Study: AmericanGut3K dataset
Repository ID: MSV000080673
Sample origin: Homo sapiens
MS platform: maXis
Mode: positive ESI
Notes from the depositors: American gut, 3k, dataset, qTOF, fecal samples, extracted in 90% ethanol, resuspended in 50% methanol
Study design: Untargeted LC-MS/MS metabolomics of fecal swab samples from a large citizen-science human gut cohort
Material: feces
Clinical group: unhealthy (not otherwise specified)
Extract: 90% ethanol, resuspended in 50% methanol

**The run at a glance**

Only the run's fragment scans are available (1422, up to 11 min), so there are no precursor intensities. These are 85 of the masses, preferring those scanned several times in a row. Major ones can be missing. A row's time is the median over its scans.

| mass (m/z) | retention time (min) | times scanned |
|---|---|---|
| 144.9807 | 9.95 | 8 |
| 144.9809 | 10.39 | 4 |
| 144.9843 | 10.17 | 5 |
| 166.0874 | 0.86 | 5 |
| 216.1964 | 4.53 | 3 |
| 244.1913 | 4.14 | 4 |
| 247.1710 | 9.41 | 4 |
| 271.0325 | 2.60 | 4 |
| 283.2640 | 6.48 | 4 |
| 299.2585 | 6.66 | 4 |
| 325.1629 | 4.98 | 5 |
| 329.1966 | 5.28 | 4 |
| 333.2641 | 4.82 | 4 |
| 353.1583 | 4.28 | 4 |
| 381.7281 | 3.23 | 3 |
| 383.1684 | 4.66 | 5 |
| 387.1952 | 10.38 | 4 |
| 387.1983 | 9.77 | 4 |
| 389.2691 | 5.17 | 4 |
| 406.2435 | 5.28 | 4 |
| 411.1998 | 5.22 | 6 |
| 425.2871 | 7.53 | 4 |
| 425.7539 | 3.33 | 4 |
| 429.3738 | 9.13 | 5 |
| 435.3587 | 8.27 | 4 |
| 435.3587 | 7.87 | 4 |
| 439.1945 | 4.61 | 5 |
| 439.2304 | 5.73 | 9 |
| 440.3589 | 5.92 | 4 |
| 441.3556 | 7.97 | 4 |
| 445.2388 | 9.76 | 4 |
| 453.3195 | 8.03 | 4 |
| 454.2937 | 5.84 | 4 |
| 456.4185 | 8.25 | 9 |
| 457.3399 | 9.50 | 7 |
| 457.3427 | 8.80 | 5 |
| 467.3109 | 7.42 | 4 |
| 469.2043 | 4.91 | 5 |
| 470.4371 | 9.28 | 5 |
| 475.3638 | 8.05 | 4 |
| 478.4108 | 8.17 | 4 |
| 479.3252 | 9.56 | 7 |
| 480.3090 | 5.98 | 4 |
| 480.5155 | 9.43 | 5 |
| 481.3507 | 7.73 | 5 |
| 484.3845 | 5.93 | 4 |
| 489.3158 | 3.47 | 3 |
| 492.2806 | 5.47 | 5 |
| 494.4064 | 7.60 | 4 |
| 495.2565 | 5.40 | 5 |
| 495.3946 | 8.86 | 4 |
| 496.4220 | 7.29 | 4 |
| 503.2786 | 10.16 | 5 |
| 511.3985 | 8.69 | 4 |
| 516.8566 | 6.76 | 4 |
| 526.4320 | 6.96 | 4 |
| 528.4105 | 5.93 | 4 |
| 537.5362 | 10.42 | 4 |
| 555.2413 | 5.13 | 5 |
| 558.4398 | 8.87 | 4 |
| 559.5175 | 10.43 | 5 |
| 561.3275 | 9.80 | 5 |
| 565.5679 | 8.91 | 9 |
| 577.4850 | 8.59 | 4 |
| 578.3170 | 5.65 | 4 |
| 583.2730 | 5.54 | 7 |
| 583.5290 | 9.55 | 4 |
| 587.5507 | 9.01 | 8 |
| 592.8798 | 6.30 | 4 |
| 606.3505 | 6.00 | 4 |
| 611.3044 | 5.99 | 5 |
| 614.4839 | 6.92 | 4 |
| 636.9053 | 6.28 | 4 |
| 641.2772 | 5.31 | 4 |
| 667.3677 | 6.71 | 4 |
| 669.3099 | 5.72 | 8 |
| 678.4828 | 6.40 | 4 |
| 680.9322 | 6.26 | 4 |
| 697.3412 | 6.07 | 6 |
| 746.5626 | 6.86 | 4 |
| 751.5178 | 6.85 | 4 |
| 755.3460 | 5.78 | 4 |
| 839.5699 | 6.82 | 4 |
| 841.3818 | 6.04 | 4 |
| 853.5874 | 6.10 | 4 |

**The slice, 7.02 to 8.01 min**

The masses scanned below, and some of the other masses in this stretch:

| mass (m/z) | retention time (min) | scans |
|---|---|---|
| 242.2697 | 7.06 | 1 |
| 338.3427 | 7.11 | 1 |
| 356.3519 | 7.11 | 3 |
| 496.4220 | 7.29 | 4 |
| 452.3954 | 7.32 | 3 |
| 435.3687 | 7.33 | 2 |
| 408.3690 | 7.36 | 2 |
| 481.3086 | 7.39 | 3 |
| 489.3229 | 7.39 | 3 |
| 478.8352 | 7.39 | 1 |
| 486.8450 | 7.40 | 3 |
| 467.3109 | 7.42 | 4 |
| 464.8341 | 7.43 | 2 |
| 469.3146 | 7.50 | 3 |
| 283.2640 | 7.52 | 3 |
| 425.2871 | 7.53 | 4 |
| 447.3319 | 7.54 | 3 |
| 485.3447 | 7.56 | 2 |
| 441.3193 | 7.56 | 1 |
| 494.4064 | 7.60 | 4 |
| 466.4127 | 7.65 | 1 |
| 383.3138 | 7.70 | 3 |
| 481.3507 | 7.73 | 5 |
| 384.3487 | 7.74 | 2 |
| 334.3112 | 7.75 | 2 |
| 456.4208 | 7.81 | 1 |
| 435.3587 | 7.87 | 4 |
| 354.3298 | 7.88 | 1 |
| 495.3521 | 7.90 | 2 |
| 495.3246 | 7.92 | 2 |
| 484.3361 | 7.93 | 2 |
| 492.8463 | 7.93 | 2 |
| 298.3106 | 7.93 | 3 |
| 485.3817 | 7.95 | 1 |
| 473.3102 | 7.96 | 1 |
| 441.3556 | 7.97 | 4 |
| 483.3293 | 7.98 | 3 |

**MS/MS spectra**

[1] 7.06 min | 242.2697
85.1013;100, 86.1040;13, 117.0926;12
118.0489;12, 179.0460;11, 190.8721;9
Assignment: No annotation.

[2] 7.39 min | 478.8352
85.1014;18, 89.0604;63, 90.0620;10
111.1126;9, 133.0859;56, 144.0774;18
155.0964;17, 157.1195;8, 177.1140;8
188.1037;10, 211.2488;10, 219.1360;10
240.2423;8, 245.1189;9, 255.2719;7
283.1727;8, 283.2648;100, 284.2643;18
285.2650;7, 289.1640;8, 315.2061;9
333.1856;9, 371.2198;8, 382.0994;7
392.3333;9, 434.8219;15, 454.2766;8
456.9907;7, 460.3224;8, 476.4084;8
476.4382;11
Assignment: Low-mass fragments fit 89.0604 C4H9O2+, 85.1014 C6H13+.

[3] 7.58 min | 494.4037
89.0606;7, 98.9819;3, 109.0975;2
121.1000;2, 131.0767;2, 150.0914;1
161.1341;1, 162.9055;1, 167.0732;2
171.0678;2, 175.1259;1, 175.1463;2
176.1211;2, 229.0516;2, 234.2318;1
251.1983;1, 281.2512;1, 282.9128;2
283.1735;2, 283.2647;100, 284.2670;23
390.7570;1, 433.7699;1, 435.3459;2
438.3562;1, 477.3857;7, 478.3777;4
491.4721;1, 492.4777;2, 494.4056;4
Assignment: The ion is C26H56NO7+. Much of the strong signal is not assigned to this ion.

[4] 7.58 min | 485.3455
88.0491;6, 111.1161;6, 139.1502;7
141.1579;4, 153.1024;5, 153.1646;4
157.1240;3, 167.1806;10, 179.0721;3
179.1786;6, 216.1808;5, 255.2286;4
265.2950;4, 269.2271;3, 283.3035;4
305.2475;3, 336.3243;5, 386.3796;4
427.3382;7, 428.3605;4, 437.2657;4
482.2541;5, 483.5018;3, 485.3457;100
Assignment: Ion formula probably C27H49O7+. This scan alone may not settle the call.

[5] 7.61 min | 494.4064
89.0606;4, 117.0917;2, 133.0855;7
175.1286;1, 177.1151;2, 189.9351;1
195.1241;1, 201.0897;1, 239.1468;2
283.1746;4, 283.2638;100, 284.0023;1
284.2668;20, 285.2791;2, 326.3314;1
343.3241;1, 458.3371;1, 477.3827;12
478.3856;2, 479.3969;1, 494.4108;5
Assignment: The ion is C26H56NO7+. Much of the strong signal is not assigned to this ion.

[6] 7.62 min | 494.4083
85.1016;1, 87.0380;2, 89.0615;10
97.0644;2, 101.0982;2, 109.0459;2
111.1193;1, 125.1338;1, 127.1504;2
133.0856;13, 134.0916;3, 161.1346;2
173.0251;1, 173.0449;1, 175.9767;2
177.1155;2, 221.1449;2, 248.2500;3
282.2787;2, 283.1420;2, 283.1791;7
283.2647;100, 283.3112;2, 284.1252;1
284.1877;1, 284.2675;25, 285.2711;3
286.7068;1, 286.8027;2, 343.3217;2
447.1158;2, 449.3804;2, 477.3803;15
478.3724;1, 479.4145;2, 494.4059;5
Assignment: The ion is C26H56NO7+. Much of the strong signal is not assigned to this ion.

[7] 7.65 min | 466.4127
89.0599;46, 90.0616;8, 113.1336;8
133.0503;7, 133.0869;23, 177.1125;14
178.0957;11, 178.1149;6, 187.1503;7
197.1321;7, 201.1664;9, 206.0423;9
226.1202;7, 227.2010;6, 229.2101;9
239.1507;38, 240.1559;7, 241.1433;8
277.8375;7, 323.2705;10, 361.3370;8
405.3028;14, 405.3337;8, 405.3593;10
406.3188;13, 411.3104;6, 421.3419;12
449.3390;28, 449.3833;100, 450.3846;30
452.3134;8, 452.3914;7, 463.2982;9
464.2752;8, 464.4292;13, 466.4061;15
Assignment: Ion formula probably C25H56NO6+. This scan alone may not settle the call.

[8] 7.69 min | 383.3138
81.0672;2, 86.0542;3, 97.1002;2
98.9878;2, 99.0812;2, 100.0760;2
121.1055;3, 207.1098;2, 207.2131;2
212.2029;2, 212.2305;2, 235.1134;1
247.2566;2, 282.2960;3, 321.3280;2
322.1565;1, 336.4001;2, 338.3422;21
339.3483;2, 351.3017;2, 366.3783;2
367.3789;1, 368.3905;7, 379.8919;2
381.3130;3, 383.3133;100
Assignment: The ion is C21H44NaO4+. Another ion of the same compound would help confirm this.

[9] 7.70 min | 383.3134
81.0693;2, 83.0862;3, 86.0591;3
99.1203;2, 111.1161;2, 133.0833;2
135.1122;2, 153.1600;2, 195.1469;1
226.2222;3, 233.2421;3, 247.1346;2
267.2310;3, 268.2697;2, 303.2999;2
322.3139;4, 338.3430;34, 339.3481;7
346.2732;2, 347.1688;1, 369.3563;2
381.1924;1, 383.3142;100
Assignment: The ion is C21H44NaO4+. Another ion of the same compound would help confirm this.

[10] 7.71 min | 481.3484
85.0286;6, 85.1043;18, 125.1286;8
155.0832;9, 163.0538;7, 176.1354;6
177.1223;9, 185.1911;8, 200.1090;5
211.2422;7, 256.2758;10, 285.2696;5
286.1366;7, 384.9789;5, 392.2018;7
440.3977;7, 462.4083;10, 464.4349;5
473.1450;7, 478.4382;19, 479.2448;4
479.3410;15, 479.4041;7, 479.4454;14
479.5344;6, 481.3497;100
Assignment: Ion formula probably C26H50NaO6+. Another ion of the same compound would help confirm this.

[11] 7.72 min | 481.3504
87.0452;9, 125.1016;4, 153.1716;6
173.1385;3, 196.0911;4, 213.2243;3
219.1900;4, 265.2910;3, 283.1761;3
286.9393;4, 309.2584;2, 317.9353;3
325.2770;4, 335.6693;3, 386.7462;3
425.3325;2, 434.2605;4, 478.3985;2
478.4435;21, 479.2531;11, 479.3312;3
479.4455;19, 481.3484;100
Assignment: Ion formula probably C26H50NaO6+. Another ion of the same compound would help confirm this.

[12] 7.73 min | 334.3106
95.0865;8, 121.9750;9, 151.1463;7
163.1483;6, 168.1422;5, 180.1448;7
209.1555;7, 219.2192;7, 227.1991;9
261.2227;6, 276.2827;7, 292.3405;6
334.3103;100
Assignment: Ion formula probably C22H40NO+. This scan alone may not settle the call.

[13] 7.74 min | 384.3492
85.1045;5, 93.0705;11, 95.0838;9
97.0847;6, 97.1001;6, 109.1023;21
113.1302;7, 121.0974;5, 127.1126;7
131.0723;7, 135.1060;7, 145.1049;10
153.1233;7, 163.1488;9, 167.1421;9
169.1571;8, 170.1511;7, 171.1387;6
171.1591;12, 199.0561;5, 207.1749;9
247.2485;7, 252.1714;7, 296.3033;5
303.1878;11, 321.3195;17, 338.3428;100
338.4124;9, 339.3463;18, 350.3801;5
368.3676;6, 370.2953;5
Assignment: C23H46NO3+; most likely C23H45NO3 as [M+H]+. No structure assigned. This scan alone may not settle the call. Estimated probability 0.77.
Candidates for C23H45NO3 [M+H]+, with the chance of each:
  5-(octadecylamino)-5-oxopentanoic acid, CCCCCCCCCCCCCCCCCCNC(=O)CCCC(=O)O: 0.27
  something else: 0.73

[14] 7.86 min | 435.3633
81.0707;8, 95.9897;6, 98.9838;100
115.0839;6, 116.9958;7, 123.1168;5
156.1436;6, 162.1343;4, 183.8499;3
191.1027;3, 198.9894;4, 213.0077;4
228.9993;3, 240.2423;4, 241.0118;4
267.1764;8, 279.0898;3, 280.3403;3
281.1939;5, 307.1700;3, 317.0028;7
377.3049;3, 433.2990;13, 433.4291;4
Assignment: Low-mass fragments fit 123.1168 C9H15+, 81.0707 C6H9+.

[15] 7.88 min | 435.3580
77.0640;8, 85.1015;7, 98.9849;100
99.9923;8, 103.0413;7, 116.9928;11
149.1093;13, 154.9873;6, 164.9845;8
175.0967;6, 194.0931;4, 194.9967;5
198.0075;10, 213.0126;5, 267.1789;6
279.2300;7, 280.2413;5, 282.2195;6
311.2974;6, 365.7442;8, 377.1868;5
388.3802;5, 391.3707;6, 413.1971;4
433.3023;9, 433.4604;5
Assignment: [M+H]+ of C24H51O4P; a weak lead is Tris(2-ethylhexyl)phosphate, CCCCC(CC)COP(=O)(OCC(CC)CCCC)OCC(CC)CCCC or something close to it. Estimated probability 0.55.
Candidates for C24H51O4P [M+H]+, with the chance of each:
  Tris(2-ethylhexyl)phosphate, CCCCC(CC)COP(=O)(OCC(CC)CCCC)OCC(CC)CCCC: 0.34
  didodecyl hydrogen phosphate, CCCCCCCCCCCCOP(=O)(O)OCCCCCCCCCCCC: 0.03
  something else: 0.63

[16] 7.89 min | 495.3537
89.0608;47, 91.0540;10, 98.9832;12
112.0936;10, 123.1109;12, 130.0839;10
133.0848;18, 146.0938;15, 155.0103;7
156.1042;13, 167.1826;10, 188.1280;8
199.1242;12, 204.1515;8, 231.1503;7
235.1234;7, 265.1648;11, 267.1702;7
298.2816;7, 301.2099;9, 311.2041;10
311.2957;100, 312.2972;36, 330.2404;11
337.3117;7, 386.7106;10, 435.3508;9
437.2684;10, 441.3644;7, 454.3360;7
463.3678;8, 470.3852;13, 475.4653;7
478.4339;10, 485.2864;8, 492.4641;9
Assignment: Ion formula probably C24H52N2O6P+. This scan alone may not settle the call. Estimated probability 0.79.

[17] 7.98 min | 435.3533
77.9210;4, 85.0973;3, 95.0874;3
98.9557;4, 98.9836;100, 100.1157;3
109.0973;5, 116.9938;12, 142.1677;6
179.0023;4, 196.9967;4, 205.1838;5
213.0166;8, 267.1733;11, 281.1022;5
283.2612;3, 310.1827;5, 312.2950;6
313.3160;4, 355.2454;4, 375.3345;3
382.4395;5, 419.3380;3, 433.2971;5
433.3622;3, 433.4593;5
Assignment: Ion formula probably C24H48N2NaO3+. This scan alone may not settle the call. Estimated probability 0.66.
Candidates for C24H48N2O3 [M+Na]+, with the chance of each:
  2-amino-6-(octadecanoylamino)hexanoic acid, CCCCCCCCCCCCCCCCCC(=O)NCCCCC(N)C(=O)O: 0.34
  something else: 0.66

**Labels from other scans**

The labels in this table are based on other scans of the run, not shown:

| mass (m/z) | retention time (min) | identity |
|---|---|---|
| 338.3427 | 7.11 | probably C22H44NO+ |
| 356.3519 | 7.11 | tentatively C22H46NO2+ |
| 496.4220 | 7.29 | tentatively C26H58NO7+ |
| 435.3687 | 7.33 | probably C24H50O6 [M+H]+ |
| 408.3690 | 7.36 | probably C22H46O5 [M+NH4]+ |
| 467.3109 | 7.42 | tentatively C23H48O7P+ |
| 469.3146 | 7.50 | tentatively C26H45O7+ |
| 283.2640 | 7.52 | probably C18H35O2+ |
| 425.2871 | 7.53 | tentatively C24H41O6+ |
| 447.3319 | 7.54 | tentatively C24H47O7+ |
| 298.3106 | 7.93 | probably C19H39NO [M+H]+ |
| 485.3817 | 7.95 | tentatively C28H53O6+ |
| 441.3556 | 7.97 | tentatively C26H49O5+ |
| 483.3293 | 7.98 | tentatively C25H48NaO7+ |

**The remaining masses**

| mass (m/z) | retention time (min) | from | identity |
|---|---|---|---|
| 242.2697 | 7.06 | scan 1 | unlabelled |
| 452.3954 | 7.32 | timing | probably [M+NH4]+ of the molecule that gives 435.3687 (C24H50O6) |
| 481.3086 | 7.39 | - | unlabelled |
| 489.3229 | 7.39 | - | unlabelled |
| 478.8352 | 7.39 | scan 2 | unlabelled |
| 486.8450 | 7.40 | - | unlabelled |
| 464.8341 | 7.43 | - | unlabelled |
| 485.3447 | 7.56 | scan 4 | tentatively C27H49O7+ |
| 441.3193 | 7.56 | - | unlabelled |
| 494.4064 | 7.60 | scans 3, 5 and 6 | probably C26H56NO7+ (the spectrum may be mixed) |
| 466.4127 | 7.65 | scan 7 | tentatively C25H56NO6+ |
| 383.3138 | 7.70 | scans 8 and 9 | probably C21H44NaO4+ |
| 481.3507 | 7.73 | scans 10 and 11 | tentatively C26H50NaO6+ |
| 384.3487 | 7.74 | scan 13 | probably C23H45NO3 [M+H]+ |
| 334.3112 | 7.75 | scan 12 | tentatively C22H40NO+ |
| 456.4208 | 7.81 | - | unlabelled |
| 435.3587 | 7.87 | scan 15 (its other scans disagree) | tentatively Tris(2-ethylhexyl)phosphate or an isomer, C24H51O4P [M+H]+, usually a lab contaminant |
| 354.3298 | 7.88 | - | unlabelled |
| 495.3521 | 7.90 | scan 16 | tentatively C24H52N2O6P+ |
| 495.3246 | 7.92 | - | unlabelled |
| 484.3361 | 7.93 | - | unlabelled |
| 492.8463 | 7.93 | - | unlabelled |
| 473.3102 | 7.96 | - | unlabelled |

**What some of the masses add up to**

- At 7.33 min, 2 masses probably come from one molecule, C24H50O6: 435.3687 [M+H]+ and 452.3954 [M+NH4]+.